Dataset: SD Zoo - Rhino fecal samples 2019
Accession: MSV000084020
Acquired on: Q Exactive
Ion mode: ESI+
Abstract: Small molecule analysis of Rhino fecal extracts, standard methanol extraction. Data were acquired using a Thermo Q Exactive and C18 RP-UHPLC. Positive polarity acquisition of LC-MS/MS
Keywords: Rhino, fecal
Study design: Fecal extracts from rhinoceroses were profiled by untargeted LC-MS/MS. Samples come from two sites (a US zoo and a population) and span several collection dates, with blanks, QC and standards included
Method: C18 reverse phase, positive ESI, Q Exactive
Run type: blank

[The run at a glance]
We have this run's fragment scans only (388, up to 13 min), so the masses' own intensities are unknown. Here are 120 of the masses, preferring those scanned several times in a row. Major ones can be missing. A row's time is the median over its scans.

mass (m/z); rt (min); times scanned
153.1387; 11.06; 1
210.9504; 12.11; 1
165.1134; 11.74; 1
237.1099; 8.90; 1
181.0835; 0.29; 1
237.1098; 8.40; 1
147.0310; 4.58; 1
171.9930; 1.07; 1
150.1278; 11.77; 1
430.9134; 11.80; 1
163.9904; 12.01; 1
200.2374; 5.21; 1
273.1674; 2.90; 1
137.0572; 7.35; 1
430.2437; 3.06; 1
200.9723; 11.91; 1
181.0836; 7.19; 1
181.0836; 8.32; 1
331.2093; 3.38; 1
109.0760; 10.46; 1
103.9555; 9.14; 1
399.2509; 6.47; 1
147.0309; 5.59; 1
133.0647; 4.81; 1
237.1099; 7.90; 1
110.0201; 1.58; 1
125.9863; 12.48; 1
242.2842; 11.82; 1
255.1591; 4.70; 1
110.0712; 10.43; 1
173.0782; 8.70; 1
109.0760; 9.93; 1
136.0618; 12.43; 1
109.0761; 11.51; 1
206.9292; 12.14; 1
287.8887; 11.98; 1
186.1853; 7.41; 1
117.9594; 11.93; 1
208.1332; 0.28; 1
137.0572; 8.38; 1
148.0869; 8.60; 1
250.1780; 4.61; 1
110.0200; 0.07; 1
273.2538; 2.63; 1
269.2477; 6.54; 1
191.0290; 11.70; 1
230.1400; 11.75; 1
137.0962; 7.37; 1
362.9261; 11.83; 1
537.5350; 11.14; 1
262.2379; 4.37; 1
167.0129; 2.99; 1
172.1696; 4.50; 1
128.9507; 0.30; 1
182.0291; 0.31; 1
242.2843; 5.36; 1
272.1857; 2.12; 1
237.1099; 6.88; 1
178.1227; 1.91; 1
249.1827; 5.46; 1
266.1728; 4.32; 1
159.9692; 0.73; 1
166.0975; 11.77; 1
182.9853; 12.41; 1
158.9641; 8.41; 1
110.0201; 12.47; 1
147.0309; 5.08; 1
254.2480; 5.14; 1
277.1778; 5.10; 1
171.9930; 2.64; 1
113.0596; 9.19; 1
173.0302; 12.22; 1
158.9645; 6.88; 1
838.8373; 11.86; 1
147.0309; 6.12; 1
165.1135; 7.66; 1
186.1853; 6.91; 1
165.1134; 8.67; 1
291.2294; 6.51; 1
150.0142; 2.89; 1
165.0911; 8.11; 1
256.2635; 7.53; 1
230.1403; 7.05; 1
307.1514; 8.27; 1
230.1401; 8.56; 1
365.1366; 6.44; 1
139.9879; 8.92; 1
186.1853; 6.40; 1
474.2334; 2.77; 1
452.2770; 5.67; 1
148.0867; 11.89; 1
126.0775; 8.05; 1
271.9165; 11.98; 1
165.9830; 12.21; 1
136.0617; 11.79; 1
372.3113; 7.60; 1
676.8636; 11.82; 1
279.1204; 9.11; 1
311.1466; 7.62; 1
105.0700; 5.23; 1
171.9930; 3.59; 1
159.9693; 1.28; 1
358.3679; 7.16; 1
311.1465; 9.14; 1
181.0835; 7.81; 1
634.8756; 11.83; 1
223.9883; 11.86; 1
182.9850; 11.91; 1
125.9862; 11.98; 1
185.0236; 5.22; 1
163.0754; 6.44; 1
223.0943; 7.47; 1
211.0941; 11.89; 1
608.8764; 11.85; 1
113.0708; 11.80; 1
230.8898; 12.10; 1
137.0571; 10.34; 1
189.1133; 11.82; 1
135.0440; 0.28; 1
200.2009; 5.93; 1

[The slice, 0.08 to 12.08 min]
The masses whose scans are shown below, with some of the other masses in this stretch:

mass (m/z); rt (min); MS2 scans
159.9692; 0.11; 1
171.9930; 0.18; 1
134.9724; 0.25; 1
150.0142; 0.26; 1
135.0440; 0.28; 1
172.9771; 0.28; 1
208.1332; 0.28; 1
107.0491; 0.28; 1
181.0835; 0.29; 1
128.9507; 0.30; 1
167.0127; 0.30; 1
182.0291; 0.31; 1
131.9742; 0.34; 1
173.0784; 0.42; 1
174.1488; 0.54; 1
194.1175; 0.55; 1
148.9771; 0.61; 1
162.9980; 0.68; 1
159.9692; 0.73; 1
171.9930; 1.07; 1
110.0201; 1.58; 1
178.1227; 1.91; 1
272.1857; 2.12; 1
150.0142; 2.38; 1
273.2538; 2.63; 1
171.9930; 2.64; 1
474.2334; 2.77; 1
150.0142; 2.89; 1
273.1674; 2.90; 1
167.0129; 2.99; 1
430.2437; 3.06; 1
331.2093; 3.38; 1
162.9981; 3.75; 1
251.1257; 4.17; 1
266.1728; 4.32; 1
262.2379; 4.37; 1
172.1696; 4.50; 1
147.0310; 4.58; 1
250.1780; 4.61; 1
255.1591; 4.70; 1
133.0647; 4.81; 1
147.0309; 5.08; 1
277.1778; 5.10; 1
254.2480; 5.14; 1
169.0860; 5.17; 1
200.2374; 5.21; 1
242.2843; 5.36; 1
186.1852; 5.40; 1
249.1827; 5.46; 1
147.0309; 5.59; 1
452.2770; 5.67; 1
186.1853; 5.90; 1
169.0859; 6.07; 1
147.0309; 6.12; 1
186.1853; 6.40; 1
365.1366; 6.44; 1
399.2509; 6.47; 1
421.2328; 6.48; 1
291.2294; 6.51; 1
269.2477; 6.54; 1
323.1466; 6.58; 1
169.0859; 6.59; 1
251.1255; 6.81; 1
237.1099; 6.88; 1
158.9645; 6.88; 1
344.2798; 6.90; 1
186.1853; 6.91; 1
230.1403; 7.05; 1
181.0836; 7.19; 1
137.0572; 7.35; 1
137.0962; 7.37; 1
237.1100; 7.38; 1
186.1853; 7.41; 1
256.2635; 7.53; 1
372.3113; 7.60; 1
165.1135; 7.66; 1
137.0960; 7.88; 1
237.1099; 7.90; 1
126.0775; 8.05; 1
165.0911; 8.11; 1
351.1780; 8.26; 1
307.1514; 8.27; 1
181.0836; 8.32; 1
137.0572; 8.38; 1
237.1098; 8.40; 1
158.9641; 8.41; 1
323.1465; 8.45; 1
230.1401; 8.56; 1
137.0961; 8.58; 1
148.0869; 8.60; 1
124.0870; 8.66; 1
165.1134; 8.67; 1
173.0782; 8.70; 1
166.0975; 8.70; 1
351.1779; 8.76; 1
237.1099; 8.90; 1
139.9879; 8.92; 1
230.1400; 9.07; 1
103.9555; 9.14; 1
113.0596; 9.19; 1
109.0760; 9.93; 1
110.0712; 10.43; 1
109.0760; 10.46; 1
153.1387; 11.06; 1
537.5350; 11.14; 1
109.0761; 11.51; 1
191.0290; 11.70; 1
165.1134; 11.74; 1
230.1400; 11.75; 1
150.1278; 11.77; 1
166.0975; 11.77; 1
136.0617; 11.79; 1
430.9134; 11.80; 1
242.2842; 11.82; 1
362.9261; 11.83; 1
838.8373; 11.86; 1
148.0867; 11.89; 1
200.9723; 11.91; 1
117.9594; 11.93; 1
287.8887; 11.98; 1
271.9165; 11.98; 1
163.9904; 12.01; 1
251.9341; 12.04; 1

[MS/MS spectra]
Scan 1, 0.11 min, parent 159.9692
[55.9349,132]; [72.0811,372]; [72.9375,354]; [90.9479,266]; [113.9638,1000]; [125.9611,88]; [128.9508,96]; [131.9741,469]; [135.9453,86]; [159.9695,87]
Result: Likely inorganic or metal-containing ion. Confidence 0.80.

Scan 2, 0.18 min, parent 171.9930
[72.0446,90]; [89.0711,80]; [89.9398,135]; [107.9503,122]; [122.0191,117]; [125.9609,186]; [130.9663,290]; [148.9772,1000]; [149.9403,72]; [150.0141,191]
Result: Likely inorganic or metal-containing ion. Confidence 0.80.

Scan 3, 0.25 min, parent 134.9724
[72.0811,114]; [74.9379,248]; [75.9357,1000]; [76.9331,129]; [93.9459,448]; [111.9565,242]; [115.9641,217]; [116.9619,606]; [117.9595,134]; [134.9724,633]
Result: Likely inorganic or metal-containing ion. Confidence 0.80.

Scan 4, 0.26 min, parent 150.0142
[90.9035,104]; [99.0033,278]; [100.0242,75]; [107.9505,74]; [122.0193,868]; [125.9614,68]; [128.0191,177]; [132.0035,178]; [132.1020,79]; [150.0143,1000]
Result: Likely inorganic or metal-containing ion. A better scan would help confirm this. Confidence 0.78.

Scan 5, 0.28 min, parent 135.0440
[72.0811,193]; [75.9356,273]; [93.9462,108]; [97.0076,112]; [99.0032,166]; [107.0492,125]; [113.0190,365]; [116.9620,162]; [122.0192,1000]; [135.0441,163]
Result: Ion formula probably C8H7O2+. Possibly formed in the source. Some main peaks are unassigned, so the spectrum may be mixed.

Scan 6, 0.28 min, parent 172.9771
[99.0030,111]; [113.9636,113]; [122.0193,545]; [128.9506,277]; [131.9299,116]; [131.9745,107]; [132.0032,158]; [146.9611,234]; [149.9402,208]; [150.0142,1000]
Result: Likely inorganic or metal-containing ion. Confidence 0.80.

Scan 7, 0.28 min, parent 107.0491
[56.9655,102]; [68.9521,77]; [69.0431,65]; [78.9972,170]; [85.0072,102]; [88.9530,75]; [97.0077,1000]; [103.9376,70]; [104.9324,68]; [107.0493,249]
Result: Ion formula probably C7H7O+. Possibly formed in the source. Some main peaks are unassigned, so the spectrum may be mixed.

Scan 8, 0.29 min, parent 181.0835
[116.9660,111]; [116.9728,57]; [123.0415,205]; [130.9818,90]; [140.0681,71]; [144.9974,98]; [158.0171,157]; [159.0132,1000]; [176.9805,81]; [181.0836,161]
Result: Ion formula C8H14NaO3+; adduct and structure open. This ion alone may not settle the call. Some main peaks are unassigned, so the spectrum may be mixed.

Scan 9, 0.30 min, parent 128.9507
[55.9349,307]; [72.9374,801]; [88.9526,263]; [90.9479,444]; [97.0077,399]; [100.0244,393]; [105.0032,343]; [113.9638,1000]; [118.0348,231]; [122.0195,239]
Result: Likely inorganic or metal-containing ion. Confidence 0.80.

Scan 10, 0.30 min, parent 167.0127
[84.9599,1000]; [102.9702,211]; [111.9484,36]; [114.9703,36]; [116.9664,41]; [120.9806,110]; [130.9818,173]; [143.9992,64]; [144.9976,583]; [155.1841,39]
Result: Likely inorganic or metal-containing ion. A better scan would help confirm this. Confidence 0.78.

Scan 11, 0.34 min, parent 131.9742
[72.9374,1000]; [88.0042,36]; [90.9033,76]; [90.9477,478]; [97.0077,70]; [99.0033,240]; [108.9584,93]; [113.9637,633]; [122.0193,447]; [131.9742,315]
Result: Likely inorganic or metal-containing ion. Confidence 0.80.

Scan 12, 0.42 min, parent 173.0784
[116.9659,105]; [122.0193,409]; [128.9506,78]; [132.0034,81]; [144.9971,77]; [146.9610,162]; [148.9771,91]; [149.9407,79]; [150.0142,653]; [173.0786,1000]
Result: Likely inorganic or metal-containing ion. A better scan would help confirm this. Confidence 0.78.

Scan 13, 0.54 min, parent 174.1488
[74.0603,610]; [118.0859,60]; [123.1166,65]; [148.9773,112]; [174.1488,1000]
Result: [M+H]+ of C9H19NO2; best candidate, uncertain: CC1(C)CC(O)CC(C)(C)N1O. Confidence 0.60. Class: Piperidines.
Structure candidates for C9H19NO2 [M+H]+, most likely first:
CC1(C)CC(O)CC(C)(C)N1O (0.60)
(1-hydroxy-2,2,5,5-tetramethylpyrrolidin-3-yl)methanol, CC1(C)CC(CO)C(C)(C)N1O (0.08)
3,3,7,7-tetramethyloxazepan-5-ol, CC1(C)CC(O)CC(C)(C)ON1 (0.03)
something else (0.29)
Peak assignments:
m/z 74.0603 C3H8NO+
m/z 118.0859 C5H12NO2+ loss of C4H8
m/z 174.1488 C9H20NO2+ precursor

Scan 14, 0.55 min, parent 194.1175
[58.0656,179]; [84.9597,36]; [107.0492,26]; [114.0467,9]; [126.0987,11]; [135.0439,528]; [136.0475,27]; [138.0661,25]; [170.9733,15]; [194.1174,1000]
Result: [M]+ of C11H16NO2; best candidate, uncertain: (4-carboxyphenyl)methyl-trimethylazanium, C[N+](C)(C)Cc1ccc(C(=O)O)cc1. Confidence 0.57.
Structure candidates for C11H16NO2 [M]+, most likely first:
(4-carboxyphenyl)methyl-trimethylazanium, C[N+](C)(C)Cc1ccc(C(=O)O)cc1 (0.57)
(3-carboxyphenyl)methyl-trimethylazanium, C[N+](C)(C)Cc1cccc(C(=O)O)c1 (0.06)
something else (0.37)
Peak assignments:
m/z 58.0656 C3H8N+
m/z 107.0492 C7H7O+ loss of C4H9NO
m/z 135.0439 C8H7O2+ loss of C3H9N
m/z 194.1174 C11H16NO2+ precursor

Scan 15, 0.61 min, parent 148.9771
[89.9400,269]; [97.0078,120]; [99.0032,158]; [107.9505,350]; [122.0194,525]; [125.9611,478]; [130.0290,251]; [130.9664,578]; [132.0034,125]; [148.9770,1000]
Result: Likely inorganic or metal-containing ion. Confidence 0.80.

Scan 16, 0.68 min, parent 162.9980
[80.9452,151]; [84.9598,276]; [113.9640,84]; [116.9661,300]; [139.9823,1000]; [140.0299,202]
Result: Likely inorganic or metal-containing ion. Confidence 0.80.

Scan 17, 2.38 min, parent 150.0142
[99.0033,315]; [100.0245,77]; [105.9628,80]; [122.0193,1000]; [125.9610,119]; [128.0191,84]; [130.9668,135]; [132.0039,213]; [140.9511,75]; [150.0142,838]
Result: Losses from the precursor: H2O to 132.0039, CO to 122.0193.

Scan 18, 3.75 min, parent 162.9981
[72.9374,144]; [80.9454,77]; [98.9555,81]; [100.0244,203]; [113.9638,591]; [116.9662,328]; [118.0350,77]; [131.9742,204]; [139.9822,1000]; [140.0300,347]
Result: Likely inorganic or metal-containing ion. Confidence 0.80.

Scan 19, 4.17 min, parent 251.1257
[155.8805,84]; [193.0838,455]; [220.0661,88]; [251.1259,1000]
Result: Ion formula C12H20NaO4+; adduct and structure open. Confidence 0.93.
Peak assignments:
m/z 193.0838 C9H14NaO3+ loss of C3H6O
m/z 251.1259 C12H20NaO4+ precursor

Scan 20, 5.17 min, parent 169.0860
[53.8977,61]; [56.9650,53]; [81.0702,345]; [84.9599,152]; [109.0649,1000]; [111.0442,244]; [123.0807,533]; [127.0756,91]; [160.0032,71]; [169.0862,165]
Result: C9H13O3+; most likely C9H12O3 as [M+H]+. No structure assigned. Confidence 0.88.
Structure candidates for C9H12O3 [M+H]+, most likely first:
3-methyl-2-(3-oxobutyl)-2H-furan-5-one, CC(=O)CCC1OC(=O)C=C1C (0.18)
3,5-dimethyl-5-(2-oxopropyl)furan-2-one, CC(=O)CC1(C)C=C(C)C(=O)O1 (0.14)
CC(=O)CCC1=C(C)COC1=O (in silico) (0.07)
CC(=O)CC1OC(=O)C(C)=C1C (in silico) (0.03)
something else (0.58)
Peak assignments:
m/z 81.0702 C6H9+ loss of C3H4O3
m/z 109.0649 C7H9O+ loss of C2H4O2
m/z 111.0442 C6H7O2+ loss of C3H6O
m/z 123.0807 C8H11O+ loss of CH2O2
m/z 127.0756 C7H11O2+ loss of C2H2O
m/z 169.0862 C9H13O3+ precursor

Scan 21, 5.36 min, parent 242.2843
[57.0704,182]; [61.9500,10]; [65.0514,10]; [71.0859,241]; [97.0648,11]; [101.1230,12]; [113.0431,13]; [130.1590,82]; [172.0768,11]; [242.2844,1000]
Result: Ion formula C16H36N+; adduct and structure open. Confidence 1.00. Class: Organonitrogen compounds.
Peak assignments:
m/z 57.0704 C4H9+
m/z 71.0859 C5H11+
m/z 130.1590 C8H20N+
m/z 242.2844 C16H36N+ precursor

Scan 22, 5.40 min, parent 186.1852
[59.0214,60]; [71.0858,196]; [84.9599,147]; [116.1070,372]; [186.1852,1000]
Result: C11H24NO+; most likely C11H23NO as [M+H]+. No structure assigned. Confidence 0.99.
Structure candidates for C11H23NO [M+H]+, most likely first:
CCC(C)CNC(=O)C(C)C(C)C (in silico) (0.15)
3-methyl-N-(2-methylbutyl)pentanamide, CCC(C)CNC(=O)CC(C)CC (0.08)
N-[(2S)-2-methylbutyl]hexanamide, CCCCCC(=O)NCC(C)CC (0.05)
something else (0.72)
Peak assignments:
m/z 71.0858 C5H11+
m/z 116.1070 C6H14NO+ loss of C5H10
m/z 186.1852 C11H24NO+ precursor

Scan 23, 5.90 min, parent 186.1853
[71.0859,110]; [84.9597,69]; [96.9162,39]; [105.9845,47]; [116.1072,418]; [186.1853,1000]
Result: C11H24NO+; most likely C11H23NO as [M+H]+. No structure assigned. Confidence 0.95.
Peak assignments:
m/z 71.0859 C5H11+
m/z 116.1072 C6H14NO+ loss of C5H10
m/z 186.1853 C11H24NO+ precursor

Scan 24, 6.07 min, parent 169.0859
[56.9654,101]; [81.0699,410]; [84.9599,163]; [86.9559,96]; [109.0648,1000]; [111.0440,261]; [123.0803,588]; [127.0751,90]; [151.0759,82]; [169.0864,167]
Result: C9H13O3+; most likely C9H12O3 as [M+H]+. No structure assigned. Confidence 0.87.
Structure candidates for C9H12O3 [M+H]+, most likely first:
3-methyl-2-(3-oxobutyl)-2H-furan-5-one, CC(=O)CCC1OC(=O)C=C1C (0.18)
3,5-dimethyl-5-(2-oxopropyl)furan-2-one, CC(=O)CC1(C)C=C(C)C(=O)O1 (0.14)
CC(=O)CCC1=C(C)COC1=O (in silico) (0.07)
CC(=O)CC1OC(=O)C(C)=C1C (in silico) (0.03)
something else (0.58)
Peak assignments:
m/z 81.0699 C6H9+ loss of C3H4O3
m/z 109.0648 C7H9O+ loss of C2H4O2
m/z 111.0440 C6H7O2+ loss of C3H6O
m/z 123.0803 C8H11O+ loss of CH2O2
m/z 127.0751 C7H11O2+ loss of C2H2O
m/z 151.0759 C9H11O2+ loss of H2O
m/z 169.0864 C9H13O3+ precursor

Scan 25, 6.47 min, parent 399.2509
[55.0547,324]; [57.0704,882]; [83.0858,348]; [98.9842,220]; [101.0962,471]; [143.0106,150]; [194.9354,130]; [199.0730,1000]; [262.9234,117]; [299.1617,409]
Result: Ion formula C18H40O7P+; adduct and structure open. Confidence 1.00. Class: Organic phosphoric acids and derivatives.
Peak assignments:
m/z 55.0547 C4H7+
m/z 57.0704 C4H9+
m/z 83.0858 C6H11+
m/z 98.9842 H4O4P+
m/z 101.0962 C6H13O+
m/z 143.0106 C2H8O5P+
m/z 199.0730 C6H16O5P+
m/z 299.1617 C12H28O6P+

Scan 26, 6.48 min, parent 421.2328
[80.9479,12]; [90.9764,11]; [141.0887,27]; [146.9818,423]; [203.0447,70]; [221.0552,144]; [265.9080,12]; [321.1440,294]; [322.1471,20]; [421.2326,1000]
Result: C18H39NaO7P+; most likely C18H39O7P as [M+Na]+. No structure assigned. Confidence 1.00. Class: Organic phosphoric acids and derivatives.
Structure candidates for C18H39O7P [M+Na]+, most likely first:
Tri(butoxyethyl)phosphate, CCCCOCCOP(=O)(OCCOCCCC)OCCOCCCC (0.17)
something else (0.83)
Peak assignments:
m/z 141.0887 C6H14NaO2+
m/z 146.9818 C2H5NaO4P+
m/z 203.0447 C6H13NaO4P+
m/z 221.0552 C6H15NaO5P+
m/z 321.1440 C12H27NaO6P+
m/z 421.2326 C18H39NaO7P+ precursor

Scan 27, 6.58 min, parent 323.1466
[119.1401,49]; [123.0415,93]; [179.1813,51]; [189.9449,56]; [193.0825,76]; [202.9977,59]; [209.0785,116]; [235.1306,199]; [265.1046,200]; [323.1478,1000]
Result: C15H24NaO6+; most likely C15H24O6 as [M+Na]+. No structure assigned. Confidence 0.95.
Structure candidates for C15H24O6 [M+Na]+, most likely first:
C=CCOC1C(C2COC(C)(C)O2)OC2OC(C)(C)OC21 (0.06)
C=CCC1(O)C(C2COC(C)(C)O2)OC2OC(C)(C)OC21 (0.06)
C=CC1(O)C2OC(C)(C)OC2OC1(C)C1COC(C)(C)O1 (0.03)
something else (0.85)
Peak assignments:
m/z 123.0415 C5H8NaO2+
m/z 209.0785 C9H14NaO4+
m/z 235.1306 C12H20NaO3+ loss of C3H4O3
m/z 265.1046 C12H18NaO5+ loss of C3H6O
m/z 323.1478 C15H24NaO6+ precursor

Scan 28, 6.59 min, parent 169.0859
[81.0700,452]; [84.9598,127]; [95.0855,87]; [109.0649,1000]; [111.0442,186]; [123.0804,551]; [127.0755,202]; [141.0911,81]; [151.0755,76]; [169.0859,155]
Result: Level 3: related to the [M+H-H2O]+ ion of Vanylglycol, COc1cc(C(O)CO)ccc1O, with +H2 (+2.0157 Da). 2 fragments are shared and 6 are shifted. Ion formula C9H13O3+. Treat the relationship as a lead only.
Peak assignments:
m/z 81.0700 C6H9+ loss of C3H4O3
m/z 95.0855 C7H11+ loss of C2H2O3
m/z 109.0649 C7H9O+ loss of C2H4O2
m/z 111.0442 C6H7O2+ loss of C3H6O
m/z 123.0804 C8H11O+ loss of CH2O2
m/z 127.0755 C7H11O2+ loss of C2H2O
m/z 141.0911 C8H13O2+ loss of CO
m/z 151.0755 C9H11O2+ loss of H2O
m/z 169.0859 C9H13O3+ precursor

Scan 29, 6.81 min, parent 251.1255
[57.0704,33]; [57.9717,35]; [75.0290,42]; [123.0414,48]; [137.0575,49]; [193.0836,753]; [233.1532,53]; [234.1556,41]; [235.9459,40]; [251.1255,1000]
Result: C12H20NaO4+; most likely C12H20O4 as [M+Na]+. No structure assigned. Confidence 0.91.
Peak assignments:
m/z 57.0704 C4H9+
m/z 123.0414 C5H8NaO2+
m/z 137.0575 C6H10NaO2+
m/z 193.0836 C9H14NaO3+ loss of C3H6O
m/z 251.1255 C12H20NaO4+ precursor

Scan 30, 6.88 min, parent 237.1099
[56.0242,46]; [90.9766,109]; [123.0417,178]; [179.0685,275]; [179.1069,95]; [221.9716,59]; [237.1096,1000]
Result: Ion formula C11H18NaO4+; adduct and structure open. Confidence 0.98.
Peak assignments:
m/z 123.0417 C5H8NaO2+
m/z 179.0685 C8H12NaO3+ loss of C3H6O
m/z 179.1069 C11H15O2+
m/z 237.1096 C11H18NaO4+ precursor

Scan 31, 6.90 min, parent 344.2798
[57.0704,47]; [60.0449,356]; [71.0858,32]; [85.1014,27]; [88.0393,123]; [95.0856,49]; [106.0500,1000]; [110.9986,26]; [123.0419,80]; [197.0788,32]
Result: Level 3: C19H37NO4 | [M+H]+ | Ser-C16:0 or isomer | CCCCCCCCCCCCCCCC(=O)NC(CO)C(=O)O Branching and double-bond position are not determined by this spectrum.
Peak assignments:
m/z 57.0704 C4H9+
m/z 60.0449 C2H6NO+
m/z 71.0858 C5H11+
m/z 85.1014 C6H13+
m/z 88.0393 C3H6NO2+
m/z 95.0856 C7H11+
m/z 106.0500 C3H8NO3+

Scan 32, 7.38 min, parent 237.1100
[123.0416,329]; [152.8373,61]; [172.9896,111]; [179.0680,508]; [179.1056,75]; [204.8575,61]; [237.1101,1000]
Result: Ion formula C11H18NaO4+; adduct and structure open. Confidence 0.95.
Peak assignments:
m/z 123.0416 C5H8NaO2+
m/z 179.0680 C8H12NaO3+ loss of C3H6O
m/z 237.1101 C11H18NaO4+ precursor

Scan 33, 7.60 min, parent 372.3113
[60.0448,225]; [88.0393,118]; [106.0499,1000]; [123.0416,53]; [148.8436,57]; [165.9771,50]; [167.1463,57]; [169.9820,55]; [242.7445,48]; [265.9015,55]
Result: Level 2: Ser-C18:0 | C21H41NO4 | [M+H]+ | CCCCCCCCCCCCCCCCCC(=O)NC(CO)C(=O)O Branching and double-bond position are not determined by this spectrum.
Peak assignments:
m/z 60.0448 C2H6NO+
m/z 88.0393 C3H6NO2+
m/z 106.0499 C3H8NO3+

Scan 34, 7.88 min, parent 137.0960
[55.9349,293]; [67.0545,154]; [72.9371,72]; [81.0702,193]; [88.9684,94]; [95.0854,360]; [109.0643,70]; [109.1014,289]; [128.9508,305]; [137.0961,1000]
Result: Ion formula C9H13O+; adduct and structure open. Confidence 1.00.
Peak assignments:
m/z 67.0545 C5H7+ loss of C4H6O
m/z 81.0702 C6H9+ loss of C3H4O
m/z 95.0854 C7H11+ loss of C2H2O
m/z 109.0643 C7H9O+ loss of C2H4
m/z 109.1014 C8H13+ loss of CO
m/z 137.0961 C9H13O+ precursor

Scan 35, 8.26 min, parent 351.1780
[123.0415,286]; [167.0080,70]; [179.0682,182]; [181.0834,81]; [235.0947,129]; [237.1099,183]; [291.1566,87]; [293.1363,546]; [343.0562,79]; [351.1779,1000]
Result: C17H28NaO6+; most likely C17H28O6 as [M+Na]+. No structure assigned. Confidence 0.91.
Structure candidates for C17H28O6 [M+Na]+, most likely first:
CC(=O)OC1C2OC(C)(C)OC2CCC12OC(C)(C)OC2(C)C (0.12)
CC(C)C=CC1(O)C(C2COC(C)(C)O2)OC2OC(C)(C)OC21 (0.05)
something else (0.83)
Peak assignments:
m/z 123.0415 C5H8NaO2+
m/z 179.0682 C8H12NaO3+
m/z 181.0834 C8H14NaO3+
m/z 235.0947 C11H16NaO4+
m/z 237.1099 C11H18NaO4+
m/z 291.1566 C15H24NaO4+ loss of C2H4O2
m/z 293.1363 C14H22NaO5+ loss of C3H6O
m/z 351.1779 C17H28NaO6+ precursor

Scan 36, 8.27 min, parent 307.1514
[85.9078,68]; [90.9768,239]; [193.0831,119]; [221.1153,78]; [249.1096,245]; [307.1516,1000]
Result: Ion formula C15H24NaO5+; adduct and structure open. Confidence 0.96.
Peak assignments:
m/z 193.0831 C9H14NaO3+
m/z 221.1153 C11H18NaO3+ loss of C4H6O2
m/z 249.1096 C12H18NaO4+ loss of C3H6O
m/z 307.1516 C15H24NaO5+ precursor

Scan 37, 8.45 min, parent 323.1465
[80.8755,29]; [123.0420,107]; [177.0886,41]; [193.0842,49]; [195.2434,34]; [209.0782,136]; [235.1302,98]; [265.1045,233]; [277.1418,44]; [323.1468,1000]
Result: C15H24NaO6+; most likely C15H24O6 as [M+Na]+. No structure assigned. Confidence 0.95.
Peak assignments:
m/z 123.0420 C5H8NaO2+
m/z 177.0886 C9H14NaO2+
m/z 193.0842 C9H14NaO3+
m/z 209.0782 C9H14NaO4+
m/z 235.1302 C12H20NaO3+ loss of C3H4O3
m/z 265.1045 C12H18NaO5+ loss of C3H6O
m/z 277.1418 C14H22NaO4+ loss of CH2O2
m/z 323.1468 C15H24NaO6+ precursor

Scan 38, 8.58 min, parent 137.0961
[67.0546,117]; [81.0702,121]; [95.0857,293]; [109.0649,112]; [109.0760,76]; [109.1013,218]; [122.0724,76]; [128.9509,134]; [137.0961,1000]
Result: Ion formula C9H13O+; adduct and structure open. Confidence 1.00.
Peak assignments:
m/z 67.0546 C5H7+ loss of C4H6O
m/z 81.0702 C6H9+ loss of C3H4O
m/z 95.0857 C7H11+ loss of C2H2O
m/z 109.0649 C7H9O+ loss of C2H4
m/z 109.1013 C8H13+ loss of CO
m/z 122.0724 C8H10O+•
m/z 137.0961 C9H13O+ precursor

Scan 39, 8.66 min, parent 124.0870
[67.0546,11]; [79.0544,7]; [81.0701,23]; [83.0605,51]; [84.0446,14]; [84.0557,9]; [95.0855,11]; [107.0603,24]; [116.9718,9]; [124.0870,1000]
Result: Ion formula C6H10N3+; adduct and structure open. Confidence 1.00. Class: Diazines.
Peak assignments:
m/z 67.0546 C5H7+ loss of CH3N3
m/z 83.0605 C4H7N2+ loss of C2H3N
m/z 84.0557 C3H6N3+ loss of C3H4
m/z 107.0603 C6H7N2+ loss of NH3
m/z 124.0870 C6H10N3+ precursor

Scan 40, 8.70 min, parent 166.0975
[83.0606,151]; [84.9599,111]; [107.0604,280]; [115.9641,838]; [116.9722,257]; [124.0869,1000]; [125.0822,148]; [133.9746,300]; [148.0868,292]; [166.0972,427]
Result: C8H12N3O+; most likely C8H11N3O as [M+H]+. No structure assigned. Confidence 0.93.
Peak assignments:
m/z 83.0606 C4H7N2+ loss of C4H5NO
m/z 107.0604 C6H7N2+ loss of C2H5NO
m/z 124.0869 C6H10N3+ loss of C2H2O
m/z 148.0868 C8H10N3+ loss of H2O
m/z 166.0972 C8H12N3O+ precursor

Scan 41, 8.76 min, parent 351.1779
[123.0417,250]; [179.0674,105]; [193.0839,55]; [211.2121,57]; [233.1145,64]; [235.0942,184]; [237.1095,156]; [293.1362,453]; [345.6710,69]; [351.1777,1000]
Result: C17H28NaO6+; most likely C17H28O6 as [M+Na]+. No structure assigned. Confidence 0.92.
Structure candidates for C17H28O6 [M+Na]+, most likely first:
CC(=O)OC1C2OC(C)(C)OC2CCC12OC(C)(C)OC2(C)C (0.12)
CC(C)C=CC1(O)C(C2COC(C)(C)O2)OC2OC(C)(C)OC21 (0.05)
something else (0.83)
Peak assignments:
m/z 123.0417 C5H8NaO2+
m/z 179.0674 C8H12NaO3+
m/z 193.0839 C9H14NaO3+
m/z 233.1145 C12H18NaO3+
m/z 235.0942 C11H16NaO4+
m/z 237.1095 C11H18NaO4+
m/z 293.1362 C14H22NaO5+ loss of C3H6O
m/z 351.1777 C17H28NaO6+ precursor

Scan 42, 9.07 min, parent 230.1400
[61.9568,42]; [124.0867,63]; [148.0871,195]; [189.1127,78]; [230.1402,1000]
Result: Ion formula C12H16N5+; adduct and structure open. Confidence 0.95.
Peak assignments:
m/z 124.0867 C6H10N3+
m/z 148.0871 C8H10N3+ loss of C4H6N2
m/z 189.1127 C10H13N4+ loss of C2H3N
m/z 230.1402 C12H16N5+ precursor

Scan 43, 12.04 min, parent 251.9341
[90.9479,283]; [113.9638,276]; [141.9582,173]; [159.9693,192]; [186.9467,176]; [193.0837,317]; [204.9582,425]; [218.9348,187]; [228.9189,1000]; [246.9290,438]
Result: Likely inorganic or metal-containing ion. Confidence 0.80.

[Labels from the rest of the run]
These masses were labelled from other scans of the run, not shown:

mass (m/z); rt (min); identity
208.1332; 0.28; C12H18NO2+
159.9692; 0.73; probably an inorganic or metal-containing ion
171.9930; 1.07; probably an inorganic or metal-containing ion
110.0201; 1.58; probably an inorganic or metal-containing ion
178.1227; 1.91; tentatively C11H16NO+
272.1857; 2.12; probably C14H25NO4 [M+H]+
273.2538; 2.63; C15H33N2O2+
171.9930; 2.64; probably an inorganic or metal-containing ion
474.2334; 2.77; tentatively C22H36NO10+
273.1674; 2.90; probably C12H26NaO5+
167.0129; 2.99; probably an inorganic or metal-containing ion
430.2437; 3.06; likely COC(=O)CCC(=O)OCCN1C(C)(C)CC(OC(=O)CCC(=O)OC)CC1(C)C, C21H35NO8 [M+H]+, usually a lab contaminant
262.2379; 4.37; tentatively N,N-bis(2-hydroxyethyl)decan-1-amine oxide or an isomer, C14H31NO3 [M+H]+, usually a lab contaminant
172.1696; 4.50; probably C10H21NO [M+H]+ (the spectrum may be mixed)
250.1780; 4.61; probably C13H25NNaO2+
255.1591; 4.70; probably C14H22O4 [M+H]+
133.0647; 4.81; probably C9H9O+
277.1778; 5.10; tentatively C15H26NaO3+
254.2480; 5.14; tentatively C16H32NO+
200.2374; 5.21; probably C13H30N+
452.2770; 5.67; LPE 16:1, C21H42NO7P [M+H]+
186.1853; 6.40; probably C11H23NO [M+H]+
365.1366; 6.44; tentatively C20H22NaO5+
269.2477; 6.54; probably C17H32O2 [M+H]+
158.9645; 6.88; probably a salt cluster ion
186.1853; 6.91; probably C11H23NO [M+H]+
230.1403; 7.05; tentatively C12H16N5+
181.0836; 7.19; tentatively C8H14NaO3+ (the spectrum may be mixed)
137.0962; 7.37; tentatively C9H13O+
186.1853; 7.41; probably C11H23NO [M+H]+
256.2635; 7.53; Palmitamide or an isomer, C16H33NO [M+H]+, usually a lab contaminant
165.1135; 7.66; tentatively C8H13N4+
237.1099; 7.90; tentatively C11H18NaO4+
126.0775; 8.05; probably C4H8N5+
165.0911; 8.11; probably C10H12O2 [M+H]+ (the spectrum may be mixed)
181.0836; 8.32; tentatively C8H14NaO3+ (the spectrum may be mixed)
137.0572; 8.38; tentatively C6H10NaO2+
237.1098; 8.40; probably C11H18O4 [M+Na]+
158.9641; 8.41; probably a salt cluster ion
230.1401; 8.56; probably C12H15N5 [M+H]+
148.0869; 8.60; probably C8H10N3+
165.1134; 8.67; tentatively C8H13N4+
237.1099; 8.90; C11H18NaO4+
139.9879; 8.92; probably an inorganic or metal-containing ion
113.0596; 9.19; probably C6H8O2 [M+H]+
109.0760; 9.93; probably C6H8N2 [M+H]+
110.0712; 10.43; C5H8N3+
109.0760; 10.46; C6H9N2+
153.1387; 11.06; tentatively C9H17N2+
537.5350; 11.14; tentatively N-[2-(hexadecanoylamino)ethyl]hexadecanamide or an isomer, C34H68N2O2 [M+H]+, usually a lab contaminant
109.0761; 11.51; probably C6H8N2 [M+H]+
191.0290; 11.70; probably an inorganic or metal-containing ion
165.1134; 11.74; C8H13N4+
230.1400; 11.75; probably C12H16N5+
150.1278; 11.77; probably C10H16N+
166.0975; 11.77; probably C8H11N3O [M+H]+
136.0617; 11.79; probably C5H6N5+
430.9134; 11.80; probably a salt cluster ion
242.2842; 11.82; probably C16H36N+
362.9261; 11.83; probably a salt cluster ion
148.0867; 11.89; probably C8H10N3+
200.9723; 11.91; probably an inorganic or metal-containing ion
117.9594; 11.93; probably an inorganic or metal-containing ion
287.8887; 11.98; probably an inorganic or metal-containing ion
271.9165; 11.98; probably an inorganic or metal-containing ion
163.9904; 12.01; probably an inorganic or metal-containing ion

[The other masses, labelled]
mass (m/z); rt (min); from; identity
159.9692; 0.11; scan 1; probably an inorganic or metal-containing ion
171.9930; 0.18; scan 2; probably an inorganic or metal-containing ion
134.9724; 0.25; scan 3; probably an inorganic or metal-containing ion
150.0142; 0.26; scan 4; probably an inorganic or metal-containing ion
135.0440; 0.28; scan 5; tentatively C8H7O2+ (the spectrum may be mixed)
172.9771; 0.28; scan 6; probably an inorganic or metal-containing ion
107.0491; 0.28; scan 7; tentatively C7H7O+ (the spectrum may be mixed)
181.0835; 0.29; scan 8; probably C8H14NaO3+ (the spectrum may be mixed)
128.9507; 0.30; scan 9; probably an inorganic or metal-containing ion
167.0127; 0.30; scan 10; probably an inorganic or metal-containing ion
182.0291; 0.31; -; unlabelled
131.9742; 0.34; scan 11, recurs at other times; probably an inorganic or metal-containing ion (perhaps background, or a peak's tail)
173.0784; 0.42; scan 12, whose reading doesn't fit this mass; unlabelled
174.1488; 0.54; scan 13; tentatively CC1(C)CC(O)CC(C)(C)N1O, C9H19NO2 [M+H]+
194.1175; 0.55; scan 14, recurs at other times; tentatively (4-carboxyphenyl)methyl-trimethylazanium, C11H16NO2 [M]+, usually a lab contaminant (perhaps background, or a peak's tail)
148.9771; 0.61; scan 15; probably an inorganic or metal-containing ion
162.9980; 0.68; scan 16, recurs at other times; probably an inorganic or metal-containing ion (perhaps background, or a peak's tail)
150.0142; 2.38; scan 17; unlabelled
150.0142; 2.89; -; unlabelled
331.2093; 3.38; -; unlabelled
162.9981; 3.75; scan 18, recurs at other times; probably an inorganic or metal-containing ion (perhaps background, or a peak's tail)
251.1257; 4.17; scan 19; C12H20NaO4+
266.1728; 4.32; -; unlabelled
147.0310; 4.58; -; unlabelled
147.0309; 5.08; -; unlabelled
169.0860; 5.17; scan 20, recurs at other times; probably C9H12O3 [M+H]+ (perhaps background, or a peak's tail)
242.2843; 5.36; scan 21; C16H36N+
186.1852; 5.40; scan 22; probably C11H23NO [M+H]+
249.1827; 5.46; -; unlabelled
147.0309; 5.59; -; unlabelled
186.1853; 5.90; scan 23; probably C11H23NO [M+H]+
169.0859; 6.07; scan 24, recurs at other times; probably C9H12O3 [M+H]+ (perhaps background, or a peak's tail)
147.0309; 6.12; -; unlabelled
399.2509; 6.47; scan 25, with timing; probably [M+H]+ of the molecule that gives 421.2328 (C18H39O7P)
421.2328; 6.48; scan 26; probably C18H39O7P [M+Na]+
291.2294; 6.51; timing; probably [M+Na]+ of the molecule that gives 269.2477 (C17H32O2)
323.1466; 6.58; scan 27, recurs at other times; probably C15H24O6 [M+Na]+ (perhaps background, or a peak's tail)
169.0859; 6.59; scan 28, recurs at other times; C9H13O3+ (perhaps background, or a peak's tail)
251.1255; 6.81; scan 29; probably C12H20O4 [M+Na]+
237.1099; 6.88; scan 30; C11H18NaO4+
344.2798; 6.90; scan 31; tentatively Ser-C16:0 or an isomer, C19H37NO4 [M+H]+
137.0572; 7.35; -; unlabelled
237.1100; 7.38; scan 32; C11H18NaO4+
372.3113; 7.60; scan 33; putatively Ser-C18:0 or an isomer, C21H41NO4 [M+H]+
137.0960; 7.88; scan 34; C9H13O+
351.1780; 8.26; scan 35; probably C17H28O6 [M+Na]+
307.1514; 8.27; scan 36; C15H24NaO5+
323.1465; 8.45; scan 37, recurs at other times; probably C15H24O6 [M+Na]+ (perhaps background, or a peak's tail)
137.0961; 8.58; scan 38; C9H13O+
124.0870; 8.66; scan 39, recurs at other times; C6H10N3+ (perhaps background, or a peak's tail)
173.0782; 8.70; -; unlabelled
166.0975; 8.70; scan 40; probably C8H11N3O [M+H]+
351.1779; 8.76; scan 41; probably C17H28O6 [M+Na]+
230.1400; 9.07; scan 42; C12H16N5+
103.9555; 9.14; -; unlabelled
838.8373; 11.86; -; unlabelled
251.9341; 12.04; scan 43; probably an inorganic or metal-containing ion

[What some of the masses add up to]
- At 6.48 min, 2 masses probably come from one molecule, C18H39O7P: 421.2328 [M+Na]+ and 399.2509 [M+H]+.
- At 6.54 min, 2 masses probably come from one molecule, C17H32O2: 269.2477 [M+H]+ and 291.2294 [M+Na]+.